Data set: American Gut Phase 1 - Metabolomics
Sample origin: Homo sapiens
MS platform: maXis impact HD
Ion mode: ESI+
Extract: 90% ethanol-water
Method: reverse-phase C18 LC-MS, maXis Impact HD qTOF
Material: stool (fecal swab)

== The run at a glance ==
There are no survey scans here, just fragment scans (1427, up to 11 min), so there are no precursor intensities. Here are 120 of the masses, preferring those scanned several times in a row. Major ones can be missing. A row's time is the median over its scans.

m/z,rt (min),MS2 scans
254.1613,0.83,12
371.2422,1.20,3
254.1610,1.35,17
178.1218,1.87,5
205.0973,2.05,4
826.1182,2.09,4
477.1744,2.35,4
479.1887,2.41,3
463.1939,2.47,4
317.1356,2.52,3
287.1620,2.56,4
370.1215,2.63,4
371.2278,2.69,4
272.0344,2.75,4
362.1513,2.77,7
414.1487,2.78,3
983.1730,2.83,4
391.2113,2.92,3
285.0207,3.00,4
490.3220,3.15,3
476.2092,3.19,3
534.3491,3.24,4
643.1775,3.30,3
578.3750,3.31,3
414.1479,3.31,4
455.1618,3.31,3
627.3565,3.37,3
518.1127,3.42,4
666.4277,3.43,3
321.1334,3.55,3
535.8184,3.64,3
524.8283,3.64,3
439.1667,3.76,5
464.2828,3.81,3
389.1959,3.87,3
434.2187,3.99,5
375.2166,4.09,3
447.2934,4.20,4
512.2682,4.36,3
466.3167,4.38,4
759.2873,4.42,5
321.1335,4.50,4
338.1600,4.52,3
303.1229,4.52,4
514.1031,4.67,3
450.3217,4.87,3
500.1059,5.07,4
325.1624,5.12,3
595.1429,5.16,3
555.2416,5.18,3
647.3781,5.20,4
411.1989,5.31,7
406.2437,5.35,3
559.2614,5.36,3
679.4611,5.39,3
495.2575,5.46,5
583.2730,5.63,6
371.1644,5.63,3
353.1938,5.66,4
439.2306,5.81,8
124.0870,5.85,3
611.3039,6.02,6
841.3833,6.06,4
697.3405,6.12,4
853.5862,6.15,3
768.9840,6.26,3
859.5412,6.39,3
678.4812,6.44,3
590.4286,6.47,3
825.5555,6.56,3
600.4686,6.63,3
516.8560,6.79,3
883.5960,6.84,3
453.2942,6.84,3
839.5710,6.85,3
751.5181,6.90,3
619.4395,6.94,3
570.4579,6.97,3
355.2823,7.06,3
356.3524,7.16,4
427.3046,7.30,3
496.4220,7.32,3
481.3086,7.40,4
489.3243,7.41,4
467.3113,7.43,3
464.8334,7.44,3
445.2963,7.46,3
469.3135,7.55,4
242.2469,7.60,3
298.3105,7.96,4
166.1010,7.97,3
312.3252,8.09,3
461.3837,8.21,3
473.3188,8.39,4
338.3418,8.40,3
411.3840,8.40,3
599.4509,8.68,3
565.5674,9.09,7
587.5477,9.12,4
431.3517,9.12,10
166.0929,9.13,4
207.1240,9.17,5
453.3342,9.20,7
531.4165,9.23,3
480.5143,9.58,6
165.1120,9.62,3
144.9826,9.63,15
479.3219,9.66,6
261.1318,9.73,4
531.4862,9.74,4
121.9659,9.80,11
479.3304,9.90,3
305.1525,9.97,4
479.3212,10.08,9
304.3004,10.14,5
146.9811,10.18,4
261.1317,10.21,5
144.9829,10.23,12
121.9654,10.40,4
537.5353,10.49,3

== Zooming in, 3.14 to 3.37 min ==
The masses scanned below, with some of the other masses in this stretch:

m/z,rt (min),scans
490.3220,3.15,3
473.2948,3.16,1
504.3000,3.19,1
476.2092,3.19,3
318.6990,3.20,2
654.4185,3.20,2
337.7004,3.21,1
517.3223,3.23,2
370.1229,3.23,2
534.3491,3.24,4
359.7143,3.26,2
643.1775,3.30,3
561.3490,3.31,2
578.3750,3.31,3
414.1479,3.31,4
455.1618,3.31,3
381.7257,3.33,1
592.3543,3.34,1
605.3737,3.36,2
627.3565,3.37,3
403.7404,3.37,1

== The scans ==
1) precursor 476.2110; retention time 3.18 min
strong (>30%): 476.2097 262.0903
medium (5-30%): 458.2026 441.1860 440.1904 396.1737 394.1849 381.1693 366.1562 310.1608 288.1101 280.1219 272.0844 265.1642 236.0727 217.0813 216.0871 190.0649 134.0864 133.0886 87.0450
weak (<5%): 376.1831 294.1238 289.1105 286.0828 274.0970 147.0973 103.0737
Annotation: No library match. Formula: undetermined. Losses from the precursor: H2O to 458.2026, 2 H2O to 440.1904. By mass alone: 87.0450 C4H7O2+.

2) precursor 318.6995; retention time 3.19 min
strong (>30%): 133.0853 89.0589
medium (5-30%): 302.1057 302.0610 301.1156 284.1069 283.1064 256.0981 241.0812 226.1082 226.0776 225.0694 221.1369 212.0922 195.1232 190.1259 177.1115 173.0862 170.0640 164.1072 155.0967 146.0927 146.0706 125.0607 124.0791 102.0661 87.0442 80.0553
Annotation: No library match. Formula: undetermined. By mass alone: 102.0661 C3H8N3O+, 89.0589 C4H9O2+, 87.0442 C4H7O2+.

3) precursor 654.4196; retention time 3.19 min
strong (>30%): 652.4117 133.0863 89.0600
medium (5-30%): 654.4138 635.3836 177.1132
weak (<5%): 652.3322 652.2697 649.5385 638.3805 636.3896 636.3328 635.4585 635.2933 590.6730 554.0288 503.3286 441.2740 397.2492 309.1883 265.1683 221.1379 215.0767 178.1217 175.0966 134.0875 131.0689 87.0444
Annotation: Ion formula probably C28H62NO15+. What was isolated is the M+2 isotope of that ion.

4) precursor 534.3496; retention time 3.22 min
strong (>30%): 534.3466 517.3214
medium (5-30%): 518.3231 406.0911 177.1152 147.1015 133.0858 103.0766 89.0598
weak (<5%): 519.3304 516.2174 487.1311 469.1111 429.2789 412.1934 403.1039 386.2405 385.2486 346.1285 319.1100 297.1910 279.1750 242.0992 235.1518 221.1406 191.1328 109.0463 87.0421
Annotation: C23H52NO12+; most likely C23H48O12 as [M+NH4]+. No structure assigned.
Annotated peaks:
  m/z 89.0598 C4H9O2+
  m/z 133.0858 C6H13O3+
  m/z 147.1015 C7H15O3+
  m/z 177.1152 C11H15NO+•
  m/z 279.1750 C20H23O+
  m/z 297.1910 C13H29O7+
  m/z 386.2405 C16H36NO9+
  m/z 517.3214 C23H49O12+ loss of NH3
  m/z 534.3466 C23H52NO12+ (precursor)
Chance of each structure for C23H48O12 [M+NH4]+:
  COCCOCCOCCOCCOCCOCCOCCOCCOCCOCCOCCO (53%)
  none of these (47%)

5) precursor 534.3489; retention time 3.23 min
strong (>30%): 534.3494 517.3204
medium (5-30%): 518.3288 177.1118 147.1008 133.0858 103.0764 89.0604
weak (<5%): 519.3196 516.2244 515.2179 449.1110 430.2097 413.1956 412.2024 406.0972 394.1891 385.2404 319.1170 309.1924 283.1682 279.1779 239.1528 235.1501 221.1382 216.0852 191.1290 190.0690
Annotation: C23H52NO12+; most likely C23H48O12 as [M+NH4]+. No structure assigned.
Annotated peaks:
  m/z 89.0604 C4H9O2+
  m/z 103.0764 C5H11O2+
  m/z 133.0858 C6H13O3+
  m/z 177.1118 C8H17O4+
  m/z 191.1290 C9H19O4+
  m/z 221.1382 C10H21O5+
  m/z 283.1682 C19H23O2+
  m/z 517.3204 C23H49O12+ loss of NH3
  m/z 534.3494 C23H52NO12+ (precursor)
Chance of each structure for C23H48O12 [M+NH4]+:
  COCCOCCOCCOCCOCCOCCOCCOCCOCCOCCOCCO (53%)
  none of these (47%)

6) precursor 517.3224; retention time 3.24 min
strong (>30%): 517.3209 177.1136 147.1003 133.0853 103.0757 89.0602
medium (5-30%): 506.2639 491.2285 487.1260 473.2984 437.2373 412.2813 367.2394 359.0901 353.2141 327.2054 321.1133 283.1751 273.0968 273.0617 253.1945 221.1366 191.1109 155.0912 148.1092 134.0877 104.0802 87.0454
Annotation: Comes out with scan 4, and together they fit one molecule, C23H48O12, as [M+NH4]+ there and [M+H]+ here. Without that clue: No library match. Formula: undetermined. By mass alone: 103.0757 C5H11O2+, 89.0602 C4H9O2+.

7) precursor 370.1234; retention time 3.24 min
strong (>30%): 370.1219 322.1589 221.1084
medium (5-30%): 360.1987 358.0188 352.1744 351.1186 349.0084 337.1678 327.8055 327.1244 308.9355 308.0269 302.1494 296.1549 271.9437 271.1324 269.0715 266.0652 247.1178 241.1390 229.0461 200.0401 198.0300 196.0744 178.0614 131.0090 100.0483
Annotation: Ion formula probably C19H20N3O3S+.

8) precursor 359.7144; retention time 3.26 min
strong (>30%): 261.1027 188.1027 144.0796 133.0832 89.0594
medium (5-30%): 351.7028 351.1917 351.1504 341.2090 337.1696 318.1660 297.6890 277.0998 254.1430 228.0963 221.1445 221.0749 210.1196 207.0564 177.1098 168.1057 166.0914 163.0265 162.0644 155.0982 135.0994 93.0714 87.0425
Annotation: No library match. Formula: undetermined. By mass alone: 89.0594 C4H9O2+.

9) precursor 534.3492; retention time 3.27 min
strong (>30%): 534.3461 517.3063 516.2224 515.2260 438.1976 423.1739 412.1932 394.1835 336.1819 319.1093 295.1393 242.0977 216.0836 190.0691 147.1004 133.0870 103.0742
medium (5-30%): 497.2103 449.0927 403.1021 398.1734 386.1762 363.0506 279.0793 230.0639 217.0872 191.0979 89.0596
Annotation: Ion formula probably C23H52NO12+. A better scan would help confirm this.

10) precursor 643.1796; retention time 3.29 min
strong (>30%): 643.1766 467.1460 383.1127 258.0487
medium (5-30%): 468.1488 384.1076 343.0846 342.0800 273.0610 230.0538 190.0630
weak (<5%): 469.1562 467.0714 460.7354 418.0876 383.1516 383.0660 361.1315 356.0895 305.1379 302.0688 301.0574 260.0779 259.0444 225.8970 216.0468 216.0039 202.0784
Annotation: Tentatively Cc1nnc(C(=O)NC(C)(C)c2nc(C(=O)NCc3ccc(F)cc3)c(OC3OC(C(=O)O)C(O)C(O)C3O)c(=O)n2C)o1 or a related isomer (C26H29FN6O11, [M+Na]+). A better scan would help confirm this.
Annotated peaks:
  m/z 467.1460 C20H21FN6NaO5+
  m/z 643.1766 C26H29FN6NaO11+ (precursor)

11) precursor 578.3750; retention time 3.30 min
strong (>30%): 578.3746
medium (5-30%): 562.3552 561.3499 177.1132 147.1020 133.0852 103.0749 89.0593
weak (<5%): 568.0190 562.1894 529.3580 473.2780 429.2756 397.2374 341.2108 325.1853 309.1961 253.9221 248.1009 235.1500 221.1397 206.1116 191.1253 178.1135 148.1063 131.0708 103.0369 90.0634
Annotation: C25H56NO13+; most likely C25H52O13 as [M+NH4]+. No structure assigned. Likely class: Organooxygen compounds.
Annotated peaks:
  m/z 89.0593 C4H9O2+
  m/z 103.0749 C5H11O2+
  m/z 131.0708 C6H11O3+
  m/z 133.0852 C6H13O3+
  m/z 147.1020 C7H15O3+
  m/z 177.1132 C8H17O4+
  m/z 221.1397 C10H21O5+
  m/z 561.3499 C25H53O13+ loss of NH3
  m/z 578.3746 C25H56NO13+ (precursor)
Chance of each structure for C25H52O13 [M+NH4]+:
  COCCOCCOCCOCCOCCOCCOCCOCCOCCOCCOCCOCCO (53%)
  none of these (47%)

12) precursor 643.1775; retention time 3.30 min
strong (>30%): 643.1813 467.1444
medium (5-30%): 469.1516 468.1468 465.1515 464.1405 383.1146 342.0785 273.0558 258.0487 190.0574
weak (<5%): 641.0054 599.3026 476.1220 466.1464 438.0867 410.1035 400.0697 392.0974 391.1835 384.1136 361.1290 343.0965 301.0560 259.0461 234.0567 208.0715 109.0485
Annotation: Tentatively Cc1nnc(C(=O)NC(C)(C)c2nc(C(=O)NCc3ccc(F)cc3)c(OC3OC(C(=O)O)C(O)C(O)C3O)c(=O)n2C)o1 or a related isomer (C26H29FN6O11, [M+Na]+).

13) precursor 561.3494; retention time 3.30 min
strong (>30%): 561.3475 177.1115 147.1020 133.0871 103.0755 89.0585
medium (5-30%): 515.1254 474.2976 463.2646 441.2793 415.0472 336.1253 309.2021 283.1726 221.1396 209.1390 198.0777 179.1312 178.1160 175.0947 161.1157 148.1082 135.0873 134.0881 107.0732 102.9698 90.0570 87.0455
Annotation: Comes out with scan 11, and the two masses fit one molecule, C25H52O13, as [M+NH4]+ there and [M+H]+ here. The ion is then C25H53O13+.
Annotated peaks:
  m/z 103.0755 C5H11O2+
  m/z 133.0871 C6H13O3+
  m/z 147.1020 C7H15O3+
  m/z 177.1115 C8H17O4+
  m/z 209.1390 C9H21O5+
  m/z 221.1396 C10H21O5+
  m/z 561.3475 C25H53O13+ (precursor)

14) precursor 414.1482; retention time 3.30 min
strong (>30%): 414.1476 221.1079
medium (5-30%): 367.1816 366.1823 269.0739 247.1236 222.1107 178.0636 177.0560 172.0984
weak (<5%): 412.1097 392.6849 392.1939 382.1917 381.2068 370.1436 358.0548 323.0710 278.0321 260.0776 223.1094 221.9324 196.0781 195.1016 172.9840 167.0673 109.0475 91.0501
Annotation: C21H24N3O4S+; most likely C21H23N3O4S as [M+H]+. No structure assigned.
Annotated peaks:
  m/z 221.1079 C15H13N2+
  m/z 247.1236 C17H15N2+
  m/z 269.0739 C15H13N2OS+
  m/z 366.1823 C21H24N3O3+ loss of OS
  m/z 414.1476 C21H24N3O4S+ (precursor)
Chance of each structure for C21H23N3O4S [M+H]+:
  O=C(O)COCCN1CCN(C2=Nc3ccccc3S(=O)c3ccccc32)CC1 (in silico) (20%)
  none of these (80%)

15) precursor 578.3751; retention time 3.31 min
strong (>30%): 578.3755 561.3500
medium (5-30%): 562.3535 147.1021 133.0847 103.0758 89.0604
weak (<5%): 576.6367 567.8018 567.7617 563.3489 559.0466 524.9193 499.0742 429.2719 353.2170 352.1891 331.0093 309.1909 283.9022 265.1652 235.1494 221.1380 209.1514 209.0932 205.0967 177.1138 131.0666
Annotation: C25H56NO13+; most likely C25H52O13 as [M+NH4]+. No structure assigned.
Annotated peaks:
  m/z 89.0604 C4H9O2+
  m/z 103.0758 C5H11O2+
  m/z 147.1021 C7H15O3+
  m/z 221.1380 C10H21O5+
  m/z 235.1494 C18H19+
  m/z 265.1652 C12H25O6+
  m/z 309.1909 C14H29O7+
  m/z 429.2719 C19H41O10+
  m/z 561.3500 C25H53O13+ loss of NH3
  m/z 578.3755 C25H56NO13+ (precursor)
Chance of each structure for C25H52O13 [M+NH4]+:
  COCCOCCOCCOCCOCCOCCOCCOCCOCCOCCOCCOCCO (53%)
  none of these (47%)

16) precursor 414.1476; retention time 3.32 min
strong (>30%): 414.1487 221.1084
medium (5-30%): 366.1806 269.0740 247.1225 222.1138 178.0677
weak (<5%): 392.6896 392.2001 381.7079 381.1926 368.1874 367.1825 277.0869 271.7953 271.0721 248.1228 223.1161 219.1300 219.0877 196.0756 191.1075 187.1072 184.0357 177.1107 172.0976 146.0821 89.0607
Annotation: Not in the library, but it fragments like Quetiapine Sulfoxide ([O-][S+]1c2ccccc2N=C(N2CCN(CCOCCO)CC2)c2ccccc21) offset by +13.9793 = +O -H2. That gives C21H23N3O4S ([M+H]+). The formula is firmer than the structure.
Annotated peaks:
  m/z 146.0821 C6H12NO3+
  m/z 172.0976 C8H14NO3+
  m/z 247.1225 C17H15N2+
  m/z 269.0740 C15H13N2OS+
  m/z 366.1806 C21H24N3O3+ loss of OS
  m/z 414.1487 C21H24N3O4S+ (precursor)

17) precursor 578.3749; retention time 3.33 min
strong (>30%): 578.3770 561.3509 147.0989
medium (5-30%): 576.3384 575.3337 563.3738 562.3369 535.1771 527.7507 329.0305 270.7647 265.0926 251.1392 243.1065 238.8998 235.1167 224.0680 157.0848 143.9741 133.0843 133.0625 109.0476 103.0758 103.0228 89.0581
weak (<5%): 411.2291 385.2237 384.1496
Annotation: C25H56NO13+; most likely C25H52O13 as [M+NH4]+. No structure assigned.

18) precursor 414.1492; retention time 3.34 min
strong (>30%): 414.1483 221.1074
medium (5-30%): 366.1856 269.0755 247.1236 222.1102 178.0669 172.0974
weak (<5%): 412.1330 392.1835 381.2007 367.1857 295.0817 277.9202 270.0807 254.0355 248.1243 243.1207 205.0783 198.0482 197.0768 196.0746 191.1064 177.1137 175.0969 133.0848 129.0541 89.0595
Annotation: C21H24N3O4S+; most likely C21H23N3O4S as [M+H]+. No structure assigned.
Annotated peaks:
  m/z 129.0541 C6H9O3+
  m/z 172.0974 C8H14NO3+
  m/z 191.1064 C12H15O2+
  m/z 221.1074 C15H13N2+
  m/z 247.1236 C17H15N2+
  m/z 269.0755 C15H13N2OS+
  m/z 414.1483 C21H24N3O4S+ (precursor)
Chance of each structure for C21H23N3O4S [M+H]+:
  O=C(O)COCCN1CCN(C2=Nc3ccccc3S(=O)c3ccccc32)CC1 (in silico) (20%)
  none of these (80%)

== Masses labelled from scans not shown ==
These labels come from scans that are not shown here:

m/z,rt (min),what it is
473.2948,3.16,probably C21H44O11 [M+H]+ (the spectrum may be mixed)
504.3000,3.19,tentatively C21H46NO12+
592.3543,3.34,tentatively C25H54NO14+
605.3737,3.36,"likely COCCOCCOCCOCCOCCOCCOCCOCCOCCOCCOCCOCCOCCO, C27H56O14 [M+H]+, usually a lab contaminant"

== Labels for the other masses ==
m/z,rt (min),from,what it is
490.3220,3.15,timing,probably [M+NH4]+ of the molecule that gives 473.2948 (C21H44O11)
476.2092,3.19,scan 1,no label
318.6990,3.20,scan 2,no label
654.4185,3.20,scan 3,perhaps an isotope peak of C28H62NO15+
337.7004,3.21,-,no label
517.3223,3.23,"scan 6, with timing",probably [M+H]+ of the molecule that gives 534.3491 (C23H48O12)
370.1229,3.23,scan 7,tentatively C19H20N3O3S+
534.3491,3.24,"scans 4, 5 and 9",probably C23H48O12 [M+NH4]+
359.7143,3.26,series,"likely a PEG-type polymer or detergent, in a series 44.026 Da apart in neutral mass"
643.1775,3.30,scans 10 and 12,"tentatively Cc1nnc(C(=O)NC(C)(C)c2nc(C(=O)NCc3ccc(F)cc3)c(OC3OC(C(=O)O)C(O)C(O)C3O)c(=O)n2C)o1 or an isomer, C26H29FN6O11 [M+Na]+"
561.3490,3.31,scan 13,probably C25H52O13 [M+H]+
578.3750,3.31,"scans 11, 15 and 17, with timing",probably [M+NH4]+ of the molecule that gives 561.3490 (C25H52O13)
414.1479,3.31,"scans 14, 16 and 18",probably C21H23N3O4S [M+H]+
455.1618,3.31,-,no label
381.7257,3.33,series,"likely a PEG-type polymer or detergent, in a series 44.026 Da apart in neutral mass"
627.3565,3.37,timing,"probably [M+Na]+ of the molecule that gives 605.3737 (likely COCCOCCOCCOCCOCCOCCOCCOCCOCCOCCOCCOCCOCCO), usually a lab contaminant"
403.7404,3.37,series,"likely a PEG-type polymer or detergent, in a series 44.026 Da apart in neutral mass"

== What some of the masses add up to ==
- At 3.16 min, 2 masses probably come from one molecule, C21H44O11: 473.2948 [M+H]+ and 490.3220 [M+NH4]+.
- At 3.24 min, 2 masses probably come from one molecule, C23H48O12: 534.3491 [M+NH4]+ and 517.3223 [M+H]+.
- At 3.31 min, 2 masses probably come from one molecule, C25H52O13: 561.3490 [M+H]+ and 578.3750 [M+NH4]+.
- At 3.36 min, 2 masses probably come from one molecule, likely COCCOCCOCCOCCOCCOCCOCCOCCOCCOCCOCCOCCOCCO (C27H56O14), usually a lab contaminant: 605.3737 [M+H]+ and 627.3565 [M+Na]+.